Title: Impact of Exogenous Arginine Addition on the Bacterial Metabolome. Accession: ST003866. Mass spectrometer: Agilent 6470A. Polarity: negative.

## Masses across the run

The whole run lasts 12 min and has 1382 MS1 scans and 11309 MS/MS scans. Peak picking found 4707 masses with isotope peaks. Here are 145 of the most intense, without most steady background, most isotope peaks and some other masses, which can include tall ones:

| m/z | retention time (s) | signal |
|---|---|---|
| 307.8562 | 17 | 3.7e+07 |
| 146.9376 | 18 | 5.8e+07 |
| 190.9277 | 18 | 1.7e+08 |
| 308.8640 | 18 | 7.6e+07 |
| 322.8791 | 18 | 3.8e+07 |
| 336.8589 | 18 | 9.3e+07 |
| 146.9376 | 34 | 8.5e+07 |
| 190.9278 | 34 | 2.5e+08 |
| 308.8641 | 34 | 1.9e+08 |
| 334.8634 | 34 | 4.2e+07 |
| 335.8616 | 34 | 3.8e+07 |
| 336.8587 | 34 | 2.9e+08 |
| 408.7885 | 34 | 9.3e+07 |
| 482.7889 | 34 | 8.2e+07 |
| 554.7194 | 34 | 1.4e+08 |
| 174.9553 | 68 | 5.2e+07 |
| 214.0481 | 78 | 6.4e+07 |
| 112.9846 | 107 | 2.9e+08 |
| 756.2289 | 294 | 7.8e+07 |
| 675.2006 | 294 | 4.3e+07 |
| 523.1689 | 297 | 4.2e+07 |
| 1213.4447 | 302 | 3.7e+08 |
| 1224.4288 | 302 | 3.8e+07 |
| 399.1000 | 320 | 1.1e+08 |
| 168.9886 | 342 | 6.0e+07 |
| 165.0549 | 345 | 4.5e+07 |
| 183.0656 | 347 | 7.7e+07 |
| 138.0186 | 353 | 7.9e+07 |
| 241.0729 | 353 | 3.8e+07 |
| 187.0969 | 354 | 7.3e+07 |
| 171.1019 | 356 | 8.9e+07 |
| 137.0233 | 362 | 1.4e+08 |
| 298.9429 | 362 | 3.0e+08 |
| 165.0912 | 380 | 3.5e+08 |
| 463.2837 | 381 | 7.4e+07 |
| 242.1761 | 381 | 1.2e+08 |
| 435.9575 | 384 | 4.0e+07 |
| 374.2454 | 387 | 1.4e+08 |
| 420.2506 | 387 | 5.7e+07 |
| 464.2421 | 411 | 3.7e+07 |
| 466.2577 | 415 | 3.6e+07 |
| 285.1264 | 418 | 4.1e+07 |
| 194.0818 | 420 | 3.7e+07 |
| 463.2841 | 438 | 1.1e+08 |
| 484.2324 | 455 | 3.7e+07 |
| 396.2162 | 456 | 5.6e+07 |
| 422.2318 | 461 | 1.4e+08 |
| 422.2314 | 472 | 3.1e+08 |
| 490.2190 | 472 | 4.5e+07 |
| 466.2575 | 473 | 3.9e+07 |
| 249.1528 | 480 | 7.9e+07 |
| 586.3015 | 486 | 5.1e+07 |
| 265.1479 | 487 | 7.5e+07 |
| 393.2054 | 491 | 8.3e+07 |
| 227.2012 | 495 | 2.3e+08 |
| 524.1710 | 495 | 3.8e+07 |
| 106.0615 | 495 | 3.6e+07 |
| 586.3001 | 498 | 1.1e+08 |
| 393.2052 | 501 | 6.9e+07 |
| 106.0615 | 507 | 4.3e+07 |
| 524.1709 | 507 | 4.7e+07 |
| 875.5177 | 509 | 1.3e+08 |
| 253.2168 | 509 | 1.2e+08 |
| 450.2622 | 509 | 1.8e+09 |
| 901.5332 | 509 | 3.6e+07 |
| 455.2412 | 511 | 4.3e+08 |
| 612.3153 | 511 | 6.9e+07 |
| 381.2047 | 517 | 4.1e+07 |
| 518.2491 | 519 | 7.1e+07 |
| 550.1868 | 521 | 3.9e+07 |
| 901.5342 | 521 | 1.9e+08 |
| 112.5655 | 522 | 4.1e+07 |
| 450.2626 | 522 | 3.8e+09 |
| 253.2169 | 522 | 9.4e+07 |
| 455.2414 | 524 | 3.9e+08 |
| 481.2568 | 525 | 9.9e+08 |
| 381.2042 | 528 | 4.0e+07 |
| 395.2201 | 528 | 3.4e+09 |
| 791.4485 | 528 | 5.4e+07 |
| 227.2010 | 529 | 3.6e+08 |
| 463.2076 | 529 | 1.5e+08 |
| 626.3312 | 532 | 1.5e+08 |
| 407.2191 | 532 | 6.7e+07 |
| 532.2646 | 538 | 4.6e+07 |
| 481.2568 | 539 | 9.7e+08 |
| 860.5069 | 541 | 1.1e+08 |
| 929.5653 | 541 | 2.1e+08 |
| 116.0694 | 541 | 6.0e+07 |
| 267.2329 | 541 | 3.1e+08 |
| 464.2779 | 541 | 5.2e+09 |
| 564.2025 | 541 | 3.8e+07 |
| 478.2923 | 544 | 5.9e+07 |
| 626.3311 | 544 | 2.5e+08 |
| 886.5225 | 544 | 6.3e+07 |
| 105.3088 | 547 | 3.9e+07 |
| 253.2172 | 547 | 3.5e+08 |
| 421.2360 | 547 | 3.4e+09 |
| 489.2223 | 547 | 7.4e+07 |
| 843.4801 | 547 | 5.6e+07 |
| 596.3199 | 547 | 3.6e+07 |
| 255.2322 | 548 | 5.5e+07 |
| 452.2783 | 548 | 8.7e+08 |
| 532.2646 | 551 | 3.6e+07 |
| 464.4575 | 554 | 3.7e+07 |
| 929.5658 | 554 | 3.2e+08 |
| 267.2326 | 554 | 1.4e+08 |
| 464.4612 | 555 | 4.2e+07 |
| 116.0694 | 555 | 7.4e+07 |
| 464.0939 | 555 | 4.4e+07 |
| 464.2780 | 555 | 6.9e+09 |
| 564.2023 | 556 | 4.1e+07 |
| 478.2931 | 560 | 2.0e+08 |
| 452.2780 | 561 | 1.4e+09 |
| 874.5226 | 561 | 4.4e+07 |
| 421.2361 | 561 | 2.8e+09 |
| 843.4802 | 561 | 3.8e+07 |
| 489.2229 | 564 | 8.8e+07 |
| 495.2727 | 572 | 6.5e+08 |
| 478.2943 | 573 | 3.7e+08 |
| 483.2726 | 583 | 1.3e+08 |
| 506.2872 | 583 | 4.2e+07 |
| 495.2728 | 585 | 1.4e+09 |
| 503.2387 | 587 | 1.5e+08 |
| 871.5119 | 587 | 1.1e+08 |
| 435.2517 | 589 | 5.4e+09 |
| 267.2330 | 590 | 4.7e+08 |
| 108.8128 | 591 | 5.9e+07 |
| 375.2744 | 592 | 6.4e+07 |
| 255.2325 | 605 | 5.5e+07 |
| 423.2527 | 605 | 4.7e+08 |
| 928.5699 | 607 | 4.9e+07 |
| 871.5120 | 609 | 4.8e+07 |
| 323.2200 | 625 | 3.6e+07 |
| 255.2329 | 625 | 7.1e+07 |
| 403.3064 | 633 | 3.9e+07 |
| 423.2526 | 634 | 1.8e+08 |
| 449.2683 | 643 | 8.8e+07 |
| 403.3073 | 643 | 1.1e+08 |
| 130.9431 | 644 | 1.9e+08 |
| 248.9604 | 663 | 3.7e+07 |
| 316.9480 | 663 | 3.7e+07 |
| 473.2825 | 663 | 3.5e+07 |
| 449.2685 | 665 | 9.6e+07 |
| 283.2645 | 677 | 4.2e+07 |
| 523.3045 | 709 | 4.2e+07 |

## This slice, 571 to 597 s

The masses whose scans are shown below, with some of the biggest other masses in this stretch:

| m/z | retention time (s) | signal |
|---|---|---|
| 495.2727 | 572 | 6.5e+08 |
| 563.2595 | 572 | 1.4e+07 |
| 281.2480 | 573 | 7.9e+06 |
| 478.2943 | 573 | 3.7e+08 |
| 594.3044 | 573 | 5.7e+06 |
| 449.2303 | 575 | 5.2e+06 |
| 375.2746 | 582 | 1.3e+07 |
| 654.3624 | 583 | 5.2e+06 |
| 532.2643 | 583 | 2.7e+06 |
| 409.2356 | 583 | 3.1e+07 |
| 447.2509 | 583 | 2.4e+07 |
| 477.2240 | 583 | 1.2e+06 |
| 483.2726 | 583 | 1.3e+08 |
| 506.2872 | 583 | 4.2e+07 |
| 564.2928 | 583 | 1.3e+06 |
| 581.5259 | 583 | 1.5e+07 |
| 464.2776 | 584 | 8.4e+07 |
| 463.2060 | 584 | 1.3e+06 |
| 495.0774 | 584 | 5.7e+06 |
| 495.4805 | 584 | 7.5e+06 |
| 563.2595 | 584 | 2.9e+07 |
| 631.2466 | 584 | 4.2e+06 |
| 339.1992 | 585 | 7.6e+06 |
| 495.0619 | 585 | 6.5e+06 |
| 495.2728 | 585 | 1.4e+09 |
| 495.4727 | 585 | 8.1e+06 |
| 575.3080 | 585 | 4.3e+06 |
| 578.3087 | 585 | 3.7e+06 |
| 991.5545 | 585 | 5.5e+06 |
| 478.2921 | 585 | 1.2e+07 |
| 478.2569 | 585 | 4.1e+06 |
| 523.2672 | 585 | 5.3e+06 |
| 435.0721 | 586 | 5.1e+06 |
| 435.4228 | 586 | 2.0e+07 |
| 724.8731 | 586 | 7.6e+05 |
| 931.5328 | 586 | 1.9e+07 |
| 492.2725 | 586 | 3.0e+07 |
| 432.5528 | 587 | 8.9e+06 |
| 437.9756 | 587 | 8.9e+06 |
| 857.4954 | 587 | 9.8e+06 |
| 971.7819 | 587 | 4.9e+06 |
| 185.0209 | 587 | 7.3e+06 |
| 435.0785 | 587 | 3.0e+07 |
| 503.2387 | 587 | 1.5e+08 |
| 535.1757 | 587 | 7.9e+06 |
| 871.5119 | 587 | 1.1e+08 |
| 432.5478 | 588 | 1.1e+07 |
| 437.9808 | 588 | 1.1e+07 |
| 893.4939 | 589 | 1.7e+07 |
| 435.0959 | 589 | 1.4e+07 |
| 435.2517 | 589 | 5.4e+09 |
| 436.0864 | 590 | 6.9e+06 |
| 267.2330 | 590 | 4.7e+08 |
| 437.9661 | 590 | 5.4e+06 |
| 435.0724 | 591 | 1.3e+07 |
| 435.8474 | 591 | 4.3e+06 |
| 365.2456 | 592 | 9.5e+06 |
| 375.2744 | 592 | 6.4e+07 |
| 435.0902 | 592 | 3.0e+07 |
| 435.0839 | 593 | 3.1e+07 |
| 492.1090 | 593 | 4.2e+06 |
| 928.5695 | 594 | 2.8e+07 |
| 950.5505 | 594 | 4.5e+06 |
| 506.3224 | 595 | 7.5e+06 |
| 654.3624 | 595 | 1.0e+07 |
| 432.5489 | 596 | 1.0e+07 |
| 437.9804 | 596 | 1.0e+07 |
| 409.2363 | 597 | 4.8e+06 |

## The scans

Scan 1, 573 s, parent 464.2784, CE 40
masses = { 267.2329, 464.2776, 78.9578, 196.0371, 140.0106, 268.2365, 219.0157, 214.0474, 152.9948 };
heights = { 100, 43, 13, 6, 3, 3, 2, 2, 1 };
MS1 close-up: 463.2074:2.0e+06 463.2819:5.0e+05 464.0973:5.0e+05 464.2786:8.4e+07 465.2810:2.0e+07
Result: Fragments are those of a lysophosphatidylethanolamine. Mass fits LPE 17:1, C22H44NO7P, as [M-H]-.
Peaks: 78.9578 O3P- | 196.0371 C5H11NO5P- | 267.2329 C17H31O2- | 464.2776 precursor

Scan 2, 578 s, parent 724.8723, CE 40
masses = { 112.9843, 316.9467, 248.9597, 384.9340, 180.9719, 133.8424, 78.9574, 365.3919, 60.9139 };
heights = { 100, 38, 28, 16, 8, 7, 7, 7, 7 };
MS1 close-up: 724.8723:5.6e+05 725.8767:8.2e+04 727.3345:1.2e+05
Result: Likely salt cluster ion: C11H7O18F6Na8-. Confidence 0.87.

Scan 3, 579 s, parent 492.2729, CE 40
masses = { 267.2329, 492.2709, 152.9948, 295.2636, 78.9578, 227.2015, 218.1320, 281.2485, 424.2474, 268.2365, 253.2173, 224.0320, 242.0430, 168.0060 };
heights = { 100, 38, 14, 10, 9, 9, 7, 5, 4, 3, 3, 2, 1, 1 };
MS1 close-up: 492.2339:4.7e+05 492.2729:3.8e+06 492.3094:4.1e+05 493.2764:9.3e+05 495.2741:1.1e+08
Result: [M-H]- of C23H44NO8P; a weak lead is CCCCCCC=CCCCCCCCC(=O)OCC(O)COP(=O)(O)OCCNC(C)=O or something close to it. Confidence 0.51. Class: Glycerophospholipids.
Peaks: 78.9578 O3P- | 152.9948 C3H6O5P- | 227.2015 C14H27O2- | 267.2329 C17H31O2- | 281.2485 C18H33O2- | 295.2636 C19H35O2- | 424.2474 C19H39NO7P- | 492.2709 precursor

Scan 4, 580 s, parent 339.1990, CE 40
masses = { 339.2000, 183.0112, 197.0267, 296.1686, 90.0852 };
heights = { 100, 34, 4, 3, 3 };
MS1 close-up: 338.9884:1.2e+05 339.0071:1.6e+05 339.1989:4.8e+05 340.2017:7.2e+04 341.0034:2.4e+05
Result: Best ion formula, uncertain: C19H31O3S-. Confidence 0.62.
Possible structures for C19H32O3S [M-H]- (probability): 4-tridecan-3-ylbenzenesulfonic acid, CCCCCCCCCCC(CC)c1ccc(S(=O)(=O)O)cc1: 17% | other: 83%
Peaks: 183.0112 C8H7O3S- | 197.0267 C9H9O3S- | 339.2000 precursor

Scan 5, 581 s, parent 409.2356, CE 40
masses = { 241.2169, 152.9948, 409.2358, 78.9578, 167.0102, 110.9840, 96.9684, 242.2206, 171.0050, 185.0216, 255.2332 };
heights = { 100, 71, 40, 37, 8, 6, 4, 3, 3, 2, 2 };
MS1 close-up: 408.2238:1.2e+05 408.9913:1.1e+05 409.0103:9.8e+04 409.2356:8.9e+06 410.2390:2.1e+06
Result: C19H38O7P-; most likely C19H39O7P as [M-H]-. No structure assigned. Confidence 0.81. Class: Glycerophospholipids.
Possible structures for C19H39O7P [M-H]- (probability): CCCCCCCCCCCCCCC(=O)OCC(O)COP(=O)(O)OC (in silico): 12% | CCC(C)CCCCCCCCCCC(=O)OCC(O)COP(=O)(O)OC (in silico): 5% | other: 83%
Peaks: 78.9578 O3P- | 96.9684 H2O4P- | 110.9840 CH4O4P- | 152.9948 C3H6O5P- | 167.0102 C4H8O5P- | 241.2169 C15H29O2- | 409.2358 precursor

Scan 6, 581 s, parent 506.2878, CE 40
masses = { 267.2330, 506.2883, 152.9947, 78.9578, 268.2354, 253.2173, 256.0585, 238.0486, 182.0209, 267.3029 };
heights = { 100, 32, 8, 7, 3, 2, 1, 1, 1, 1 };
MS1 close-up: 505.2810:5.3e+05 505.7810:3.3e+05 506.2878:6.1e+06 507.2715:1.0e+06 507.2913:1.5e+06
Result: C24H45NO8P-; most likely C24H46NO8P as [M-H]-. No structure assigned. Confidence 0.82. Class: Glycerophospholipids.
Peaks: 78.9578 O3P- | 152.9947 C3H6O5P- | 267.2330 C17H31O2- | 506.2883 precursor

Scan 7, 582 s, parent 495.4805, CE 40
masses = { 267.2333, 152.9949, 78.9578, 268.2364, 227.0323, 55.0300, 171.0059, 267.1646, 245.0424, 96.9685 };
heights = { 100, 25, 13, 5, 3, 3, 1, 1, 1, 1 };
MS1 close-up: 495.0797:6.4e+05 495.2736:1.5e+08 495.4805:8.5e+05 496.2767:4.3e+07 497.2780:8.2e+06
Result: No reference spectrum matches. Candidate ion formulas, none certain: C32H63O3-, score 0.37. The spectrum may be mixed.

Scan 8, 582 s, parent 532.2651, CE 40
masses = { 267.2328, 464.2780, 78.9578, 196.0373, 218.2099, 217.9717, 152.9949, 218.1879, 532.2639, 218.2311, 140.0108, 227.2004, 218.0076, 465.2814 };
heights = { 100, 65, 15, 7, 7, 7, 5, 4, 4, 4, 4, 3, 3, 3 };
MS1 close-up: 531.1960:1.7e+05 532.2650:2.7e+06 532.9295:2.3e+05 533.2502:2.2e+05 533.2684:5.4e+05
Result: Best ion formula, uncertain: C25H43NO9P-. This ion alone may not settle the call. Confidence 0.72.
Peaks: 78.9578 O3P- | 152.9949 C3H6O5P- | 196.0373 C5H11NO5P- | 218.2099 C12H28NO2- | 267.2328 C17H31O2- | 532.2639 precursor

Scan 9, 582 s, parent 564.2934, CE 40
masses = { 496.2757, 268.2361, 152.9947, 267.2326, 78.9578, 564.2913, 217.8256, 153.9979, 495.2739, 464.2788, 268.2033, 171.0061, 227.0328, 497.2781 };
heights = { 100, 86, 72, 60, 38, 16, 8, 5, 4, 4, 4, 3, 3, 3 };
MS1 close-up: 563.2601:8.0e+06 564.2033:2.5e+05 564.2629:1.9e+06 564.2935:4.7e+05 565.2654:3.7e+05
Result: C26H47NO10P-; most likely C26H48NO10P as [M-H]-. No structure assigned. Confidence 0.95. Class: Glycerophospholipids.
Peaks: 78.9578 O3P- | 152.9947 C3H6O5P- | 267.2326 C17H31O2- | 268.2033 C12H31NO3P- | 464.2788 C22H43NO7P- | 564.2913 precursor

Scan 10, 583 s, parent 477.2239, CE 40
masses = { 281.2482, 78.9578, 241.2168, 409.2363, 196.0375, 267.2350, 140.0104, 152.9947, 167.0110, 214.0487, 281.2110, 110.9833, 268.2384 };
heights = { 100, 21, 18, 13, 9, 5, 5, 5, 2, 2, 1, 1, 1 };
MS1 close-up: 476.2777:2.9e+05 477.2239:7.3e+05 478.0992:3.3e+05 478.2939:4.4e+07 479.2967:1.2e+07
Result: Comes out with scan 5, and the two masses fit one molecule, C19H39O7P, as [M-H]- there and [M-H+HCOONa]- here. Without that clue: A weak lead: LPG 14:0, C20H41O9P, [M+Na-2H]-. This ion alone may not settle the call. Confidence 0.83.
Peaks: 78.9578 O3P- | 241.2168 C15H29O2- | 281.2482 C18H33O2- | 409.2363 C19H38O7P-

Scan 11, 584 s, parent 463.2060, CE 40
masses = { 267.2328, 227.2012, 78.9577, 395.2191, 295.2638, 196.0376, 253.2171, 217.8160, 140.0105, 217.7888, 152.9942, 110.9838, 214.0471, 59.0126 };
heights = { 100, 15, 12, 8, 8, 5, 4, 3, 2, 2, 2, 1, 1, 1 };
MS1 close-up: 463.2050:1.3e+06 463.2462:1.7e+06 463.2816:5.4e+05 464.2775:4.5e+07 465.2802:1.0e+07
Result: C19H37NaO9P-; most likely C18H37O7P as [M-H+HCOONa]-. No structure assigned. Confidence 0.82. Class: Glycerophospholipids. This ion alone may not settle the call. The spectrum may be mixed.
Peaks: 78.9577 O3P- | 227.2012 C14H27O2- | 253.2171 C16H29O2- | 267.2328 C17H31O2-

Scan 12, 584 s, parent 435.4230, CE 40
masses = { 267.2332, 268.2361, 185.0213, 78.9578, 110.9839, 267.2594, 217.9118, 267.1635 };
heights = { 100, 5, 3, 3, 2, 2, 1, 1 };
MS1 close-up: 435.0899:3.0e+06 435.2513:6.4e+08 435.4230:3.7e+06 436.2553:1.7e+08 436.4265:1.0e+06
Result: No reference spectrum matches. Candidate ion formulas, none certain: C29H55O2-, score 0.55. If right, neutral C29H56O2, [M-H]-. The spectrum may be mixed.

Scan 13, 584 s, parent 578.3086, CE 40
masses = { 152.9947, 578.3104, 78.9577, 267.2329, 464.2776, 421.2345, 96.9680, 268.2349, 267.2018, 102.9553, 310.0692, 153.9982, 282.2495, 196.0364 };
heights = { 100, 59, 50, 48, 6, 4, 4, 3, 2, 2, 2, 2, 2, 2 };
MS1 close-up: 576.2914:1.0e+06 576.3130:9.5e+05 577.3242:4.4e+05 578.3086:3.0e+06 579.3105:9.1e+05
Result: [M-H]- of PS 21:1, C27H50NO10P. Confidence 0.95.
Peaks: 78.9577 O3P- | 152.9947 C3H6O5P- | 267.2329 C17H31O2- | 421.2345 C20H38O7P- | 464.2776 C22H43NO7P- | 578.3104 precursor

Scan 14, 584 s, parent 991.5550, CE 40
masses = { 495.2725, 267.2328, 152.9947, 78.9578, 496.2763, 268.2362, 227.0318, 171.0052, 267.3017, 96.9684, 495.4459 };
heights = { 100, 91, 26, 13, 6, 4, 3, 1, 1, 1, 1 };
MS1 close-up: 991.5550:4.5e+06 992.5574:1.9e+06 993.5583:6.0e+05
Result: Composition C46H89O18P2-; not identified further. Confidence 0.97. Class: Glycerophospholipids. This ion alone may not settle the call.
Peaks: 78.9578 O3P- | 152.9947 C3H6O5P- | 267.2328 C17H31O2-

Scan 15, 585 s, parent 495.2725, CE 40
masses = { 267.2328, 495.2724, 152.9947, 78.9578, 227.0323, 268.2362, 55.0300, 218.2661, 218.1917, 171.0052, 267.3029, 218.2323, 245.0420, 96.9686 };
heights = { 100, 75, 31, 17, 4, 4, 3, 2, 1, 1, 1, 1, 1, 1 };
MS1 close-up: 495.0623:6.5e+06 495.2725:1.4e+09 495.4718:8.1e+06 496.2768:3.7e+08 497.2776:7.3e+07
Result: [M-H]- of LPG 17:1, C23H45O9P (rule-based lipid annotation). The chain is known only by its carbons and double bonds.
Peaks: 78.9578 O3P- | 152.9947 C3H6O5P- | 267.2328 C17H31O2- | 495.2724 precursor

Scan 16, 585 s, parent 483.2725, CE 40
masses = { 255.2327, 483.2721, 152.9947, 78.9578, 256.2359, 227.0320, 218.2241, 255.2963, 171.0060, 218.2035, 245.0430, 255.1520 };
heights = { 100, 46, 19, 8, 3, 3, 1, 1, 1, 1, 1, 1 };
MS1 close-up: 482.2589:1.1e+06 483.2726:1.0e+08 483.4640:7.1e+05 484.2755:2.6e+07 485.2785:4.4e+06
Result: Fragments are those of a lysophosphatidylglycerol. Mass fits LPG 16:0, C22H45O9P, as [M-H]-.
Peaks: 78.9578 O3P- | 152.9947 C3H6O5P- | 255.2327 C16H31O2- | 483.2721 precursor

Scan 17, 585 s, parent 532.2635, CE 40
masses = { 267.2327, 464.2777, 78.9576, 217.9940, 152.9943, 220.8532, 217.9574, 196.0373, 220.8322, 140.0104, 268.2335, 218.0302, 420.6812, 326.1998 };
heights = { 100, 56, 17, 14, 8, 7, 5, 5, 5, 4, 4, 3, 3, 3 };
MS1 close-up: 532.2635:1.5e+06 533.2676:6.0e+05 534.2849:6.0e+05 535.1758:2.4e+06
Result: Best ion formula, uncertain: C25H43NO9P-. This ion alone may not settle the call. Confidence 0.53.
Peaks: 78.9576 O3P- | 152.9943 C3H6O5P- | 196.0373 C5H11NO5P- | 267.2327 C17H31O2-

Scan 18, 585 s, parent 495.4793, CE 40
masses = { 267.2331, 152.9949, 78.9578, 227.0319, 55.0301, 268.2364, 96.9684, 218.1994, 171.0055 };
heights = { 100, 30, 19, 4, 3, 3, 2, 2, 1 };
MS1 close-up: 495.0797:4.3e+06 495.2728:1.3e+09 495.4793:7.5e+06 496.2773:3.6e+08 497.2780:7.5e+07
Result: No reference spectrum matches. Candidate ion formulas, none certain: C32H63O3-, score 0.56. If right, neutral C32H64O3, [M-H]-. The spectrum may be mixed.

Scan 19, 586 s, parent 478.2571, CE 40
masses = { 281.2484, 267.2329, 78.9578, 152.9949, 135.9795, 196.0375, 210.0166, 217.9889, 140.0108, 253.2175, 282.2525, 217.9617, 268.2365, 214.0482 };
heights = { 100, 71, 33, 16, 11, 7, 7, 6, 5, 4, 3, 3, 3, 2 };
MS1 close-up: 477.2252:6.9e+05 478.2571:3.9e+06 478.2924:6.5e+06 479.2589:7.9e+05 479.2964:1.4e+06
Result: Best ion formula, uncertain: C22H41NO8P-. Confidence 0.64. Class: Glycerophospholipids. The spectrum may be mixed.
Peaks: 78.9578 O3P- | 135.9795 C2H3NO4P- | 140.0108 C2H7NO4P- | 152.9949 C3H6O5P- | 196.0375 C5H11NO5P- | 210.0166 C5H9NO6P- | 253.2175 C16H29O2- | 267.2329 C17H31O2- | 281.2484 C18H33O2-

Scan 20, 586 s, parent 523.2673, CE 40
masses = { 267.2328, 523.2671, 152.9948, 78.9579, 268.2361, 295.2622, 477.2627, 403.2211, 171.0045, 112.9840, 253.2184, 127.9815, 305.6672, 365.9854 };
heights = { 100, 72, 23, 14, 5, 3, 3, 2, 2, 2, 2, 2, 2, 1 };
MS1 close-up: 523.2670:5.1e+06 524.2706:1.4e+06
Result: Best ion formula, uncertain: C24H44O10P-.
Peaks: 78.9579 O3P- | 152.9948 C3H6O5P- | 267.2328 C17H31O2- | 523.2671 precursor

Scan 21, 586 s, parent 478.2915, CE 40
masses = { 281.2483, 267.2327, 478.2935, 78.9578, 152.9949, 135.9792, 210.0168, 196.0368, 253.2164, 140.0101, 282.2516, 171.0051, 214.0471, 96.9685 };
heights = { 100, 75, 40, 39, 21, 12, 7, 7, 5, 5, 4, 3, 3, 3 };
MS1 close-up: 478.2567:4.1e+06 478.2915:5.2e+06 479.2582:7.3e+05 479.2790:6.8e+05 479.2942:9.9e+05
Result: [M-H]- of LPE 18:1, C23H46NO7P (rule-based lipid annotation).
Peaks: 78.9578 O3P- | 135.9792 C2H3NO4P- | 140.0101 C2H7NO4P- | 152.9949 C3H6O5P- | 196.0368 C5H11NO5P- | 210.0168 C5H9NO6P- | 253.2164 C16H29O2- | 267.2327 C17H31O2- | 281.2483 C18H33O2- | 478.2935 precursor

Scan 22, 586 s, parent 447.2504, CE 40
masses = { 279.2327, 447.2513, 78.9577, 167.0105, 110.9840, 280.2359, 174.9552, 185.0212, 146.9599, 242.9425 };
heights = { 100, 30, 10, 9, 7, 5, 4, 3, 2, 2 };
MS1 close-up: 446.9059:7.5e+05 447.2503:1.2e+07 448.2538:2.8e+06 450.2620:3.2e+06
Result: [M-H]- of C22H41O7P; a weak lead is CCCCCC=CCC=CCCCCCCCC(=O)OCC(O)COP(=O)(O)OC or something close to it. Confidence 0.55. Class: Glycerophospholipids.
Peaks: 78.9577 O3P- | 110.9840 CH4O4P- | 167.0105 C4H8O5P- | 279.2327 C18H31O2- | 447.2513 precursor

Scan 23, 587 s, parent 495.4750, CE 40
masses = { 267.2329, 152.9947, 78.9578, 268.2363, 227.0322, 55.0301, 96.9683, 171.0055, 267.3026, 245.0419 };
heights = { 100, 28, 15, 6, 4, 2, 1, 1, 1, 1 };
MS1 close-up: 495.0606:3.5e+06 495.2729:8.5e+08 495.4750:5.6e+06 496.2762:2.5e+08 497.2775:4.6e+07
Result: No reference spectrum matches. Candidate ion formulas, none certain: C32H63O3-, score 0.61. If right, neutral C32H64O3, [M-H]-. The spectrum may be mixed.

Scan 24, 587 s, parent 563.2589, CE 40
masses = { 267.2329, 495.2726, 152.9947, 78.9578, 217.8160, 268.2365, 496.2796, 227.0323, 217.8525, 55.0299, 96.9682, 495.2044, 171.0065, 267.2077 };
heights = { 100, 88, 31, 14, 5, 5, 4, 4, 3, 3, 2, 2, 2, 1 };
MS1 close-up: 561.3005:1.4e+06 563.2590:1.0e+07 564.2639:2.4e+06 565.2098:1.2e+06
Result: Appears at about the same time as scan 15, and the two masses fit one molecule, C23H45O9P, as [M-H]- there and [M-H+HCOONa]- here. Likely the lipid LPG 17:1 (C23H45O9P, [M-H+HCOONa]-). This ion alone may not settle the call. Confidence 0.83.
Peaks: 78.9578 O3P- | 267.2329 C17H31O2-

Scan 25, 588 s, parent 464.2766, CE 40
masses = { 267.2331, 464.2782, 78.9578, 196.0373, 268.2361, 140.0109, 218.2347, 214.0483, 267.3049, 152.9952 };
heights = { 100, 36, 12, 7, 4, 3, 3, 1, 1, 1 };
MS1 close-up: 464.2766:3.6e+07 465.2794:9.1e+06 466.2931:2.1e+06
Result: Lipid: LPE 17:1 (C22H44NO7P, [M-H]-).
Peaks: 78.9578 O3P- | 196.0373 C5H11NO5P- | 267.2331 C17H31O2- | 464.2782 precursor

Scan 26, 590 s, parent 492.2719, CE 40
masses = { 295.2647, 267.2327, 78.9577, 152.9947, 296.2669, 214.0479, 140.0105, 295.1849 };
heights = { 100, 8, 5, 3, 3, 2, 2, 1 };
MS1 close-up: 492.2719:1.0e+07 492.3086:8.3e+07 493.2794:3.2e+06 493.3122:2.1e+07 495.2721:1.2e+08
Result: Best ion formula, uncertain: C23H43NO8P-. Confidence 0.64. The spectrum may be mixed.
Possible structures for C23H44NO8P [M-H]- (probability): CCCCCCC=CCCCCCCCC(=O)NCCOP(=O)(O)OCC(O)COC(C)=O: 7% | CCCCC=CCCCCCCCC(=O)NCCOP(=O)(O)OCC(O)COC(=O)CCC: 3% | CCCCCCCCC=CCCCCCCCC(=O)OCCOP(=O)(O)OCC(N)C(=O)O: 3% | other: 87%
Peaks: 78.9577 O3P- | 267.2327 C17H31O2- | 295.2647 C19H35O2-

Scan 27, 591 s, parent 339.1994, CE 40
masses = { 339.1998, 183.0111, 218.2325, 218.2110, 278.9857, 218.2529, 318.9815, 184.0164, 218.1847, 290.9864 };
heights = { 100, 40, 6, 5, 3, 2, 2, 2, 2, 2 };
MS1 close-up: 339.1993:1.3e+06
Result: Best ion formula, uncertain: C19H31O3S-. Confidence 0.52.
Possible structures for C19H32O3S [M-H]- (probability): 4-tridecylbenzenesulfonic acid, CCCCCCCCCCCCCc1ccc(S(=O)(=O)O)cc1: 10% | 4-tridecan-3-ylbenzenesulfonic acid, CCCCCCCCCCC(CC)c1ccc(S(=O)(=O)O)cc1: 4% | 4-(5-methyldodecan-3-yl)benzenesulfonic acid, CCCCCCCC(C)CC(CC)c1ccc(S(=O)(=O)O)cc1: 3% | other: 83%
Peaks: 183.0111 C8H7O3S- | 339.1998 precursor

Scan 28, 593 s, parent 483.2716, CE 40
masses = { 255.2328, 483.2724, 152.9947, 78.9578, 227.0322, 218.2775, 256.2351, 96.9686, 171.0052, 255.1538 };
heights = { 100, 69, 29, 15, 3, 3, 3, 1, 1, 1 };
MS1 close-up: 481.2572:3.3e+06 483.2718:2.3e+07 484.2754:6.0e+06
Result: Lipid: LPG 16:0 (C22H45O9P, [M-H]-).
Peaks: 78.9578 O3P- | 152.9947 C3H6O5P- | 255.2328 C16H31O2- | 483.2724 precursor

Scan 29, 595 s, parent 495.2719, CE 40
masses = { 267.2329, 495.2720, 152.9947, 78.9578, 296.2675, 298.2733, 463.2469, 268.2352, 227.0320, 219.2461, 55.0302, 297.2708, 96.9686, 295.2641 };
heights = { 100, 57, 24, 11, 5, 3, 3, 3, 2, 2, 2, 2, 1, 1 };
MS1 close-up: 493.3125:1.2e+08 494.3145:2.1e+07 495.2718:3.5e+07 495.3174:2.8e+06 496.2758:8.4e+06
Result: [M-H]- of LPG 17:1, C23H45O9P (rule-based lipid annotation).
Peaks: 78.9578 O3P- | 152.9947 C3H6O5P- | 267.2329 C17H31O2- | 495.2720 precursor

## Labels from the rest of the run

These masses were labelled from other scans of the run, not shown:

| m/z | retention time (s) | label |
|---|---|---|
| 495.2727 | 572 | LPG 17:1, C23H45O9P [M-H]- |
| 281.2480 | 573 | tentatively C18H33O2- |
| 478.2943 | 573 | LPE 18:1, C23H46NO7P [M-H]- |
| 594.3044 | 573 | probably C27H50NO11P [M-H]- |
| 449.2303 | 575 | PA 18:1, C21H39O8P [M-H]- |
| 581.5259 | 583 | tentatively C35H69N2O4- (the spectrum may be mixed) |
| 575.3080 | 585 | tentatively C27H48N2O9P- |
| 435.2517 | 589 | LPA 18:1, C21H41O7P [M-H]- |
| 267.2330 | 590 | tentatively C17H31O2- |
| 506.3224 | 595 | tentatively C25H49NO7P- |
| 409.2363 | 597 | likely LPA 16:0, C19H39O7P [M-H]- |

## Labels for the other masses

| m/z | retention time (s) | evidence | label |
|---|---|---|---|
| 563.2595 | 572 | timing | probably [M-H+HCOONa]- of the molecule that gives 495.2727 (LPG 17:1) |
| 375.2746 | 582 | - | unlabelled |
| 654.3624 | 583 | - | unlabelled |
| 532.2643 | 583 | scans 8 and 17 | tentatively C25H43NO9P- |
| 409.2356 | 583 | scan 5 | probably C19H39O7P [M-H]- |
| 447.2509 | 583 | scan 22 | tentatively CCCCCC=CCC=CCCCCCCCC(=O)OCC(O)COP(=O)(O)OC or an isomer, C22H41O7P [M-H]- |
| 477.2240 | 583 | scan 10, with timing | tentatively LPG 14:0, C20H41O9P [M+Na-2H]-, though it may just be [M-H+HCOONa]- of the molecule that gives 409.2356 (C19H39O7P) |
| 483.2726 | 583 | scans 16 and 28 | LPG 16:0, C22H45O9P [M-H]- |
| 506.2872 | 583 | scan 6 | probably C24H46NO8P [M-H]- |
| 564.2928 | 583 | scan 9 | probably C26H48NO10P [M-H]- |
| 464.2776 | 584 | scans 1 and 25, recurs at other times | LPE 17:1, C22H44NO7P [M-H]- (perhaps background, or a peak's tail) |
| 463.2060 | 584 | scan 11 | probably C18H37O7P [M-H+HCOONa]- (the spectrum may be mixed) |
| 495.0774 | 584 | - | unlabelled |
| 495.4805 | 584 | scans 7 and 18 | unlabelled |
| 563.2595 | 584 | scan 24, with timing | probably [M-H+HCOONa]- of the molecule that gives 495.2728 (LPG 17:1) |
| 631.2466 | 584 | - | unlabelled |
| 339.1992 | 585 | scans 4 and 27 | tentatively C19H31O3S- |
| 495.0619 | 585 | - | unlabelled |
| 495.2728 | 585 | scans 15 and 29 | LPG 17:1, C23H45O9P [M-H]- |
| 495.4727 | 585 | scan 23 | unlabelled |
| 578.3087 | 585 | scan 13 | PS 21:1, C27H50NO10P [M-H]- |
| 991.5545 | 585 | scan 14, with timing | probably [2M-H]- of the molecule that gives 495.2728 (LPG 17:1) |
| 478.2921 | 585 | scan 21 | LPE 18:1, C23H46NO7P [M-H]- |
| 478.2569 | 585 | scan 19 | tentatively C22H41NO8P- (the spectrum may be mixed) |
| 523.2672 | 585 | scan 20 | tentatively C24H44O10P- |
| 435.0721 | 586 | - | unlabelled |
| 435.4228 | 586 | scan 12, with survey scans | probably an isotope peak of 435.0904 |
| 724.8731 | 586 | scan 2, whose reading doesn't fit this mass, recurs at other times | unlabelled (perhaps background, or a peak's tail) |
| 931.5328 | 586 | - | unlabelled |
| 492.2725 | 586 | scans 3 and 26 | tentatively CCCCCCC=CCCCCCCCC(=O)OCC(O)COP(=O)(O)OCCNC(C)=O or an isomer, C23H44NO8P [M-H]- |
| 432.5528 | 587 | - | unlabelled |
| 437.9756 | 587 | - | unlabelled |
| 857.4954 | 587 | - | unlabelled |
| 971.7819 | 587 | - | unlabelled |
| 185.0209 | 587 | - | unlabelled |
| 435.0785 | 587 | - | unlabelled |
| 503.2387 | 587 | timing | probably [M-H+HCOONa]- of the molecule that gives 435.2517 (LPA 18:1) |
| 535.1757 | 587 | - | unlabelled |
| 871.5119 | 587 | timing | probably [2M-H]- of the molecule that gives 435.2517 (LPA 18:1) |
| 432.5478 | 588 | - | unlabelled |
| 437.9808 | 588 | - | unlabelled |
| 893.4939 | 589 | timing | probably [2M+Na-2H]- of the molecule that gives 435.2517 (LPA 18:1) |
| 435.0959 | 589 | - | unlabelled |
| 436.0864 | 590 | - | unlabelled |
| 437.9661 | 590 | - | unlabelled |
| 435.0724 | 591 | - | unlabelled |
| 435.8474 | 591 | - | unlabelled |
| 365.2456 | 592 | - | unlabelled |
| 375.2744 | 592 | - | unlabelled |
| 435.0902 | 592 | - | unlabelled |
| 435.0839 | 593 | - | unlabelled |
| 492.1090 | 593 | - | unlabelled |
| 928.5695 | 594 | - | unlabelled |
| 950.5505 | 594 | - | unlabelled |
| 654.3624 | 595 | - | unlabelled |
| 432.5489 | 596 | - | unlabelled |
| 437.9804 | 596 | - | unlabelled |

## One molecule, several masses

- At 572 s, 2 masses probably come from one molecule, LPG 17:1 (C23H45O9P): 495.2727 [M-H]- and 563.2595 [M-H+HCOONa]-.
- At 585 s, 3 masses probably come from one molecule, LPG 17:1 (C23H45O9P): 495.2728 [M-H]-, 563.2595 [M-H+HCOONa]- and 991.5545 [2M-H]-.
- At 589 s, 4 masses probably come from one molecule, LPA 18:1 (C21H41O7P): 435.2517 [M-H]-, 503.2387 [M-H+HCOONa]-, 871.5119 [2M-H]- and 893.4939 [2M+Na-2H]-.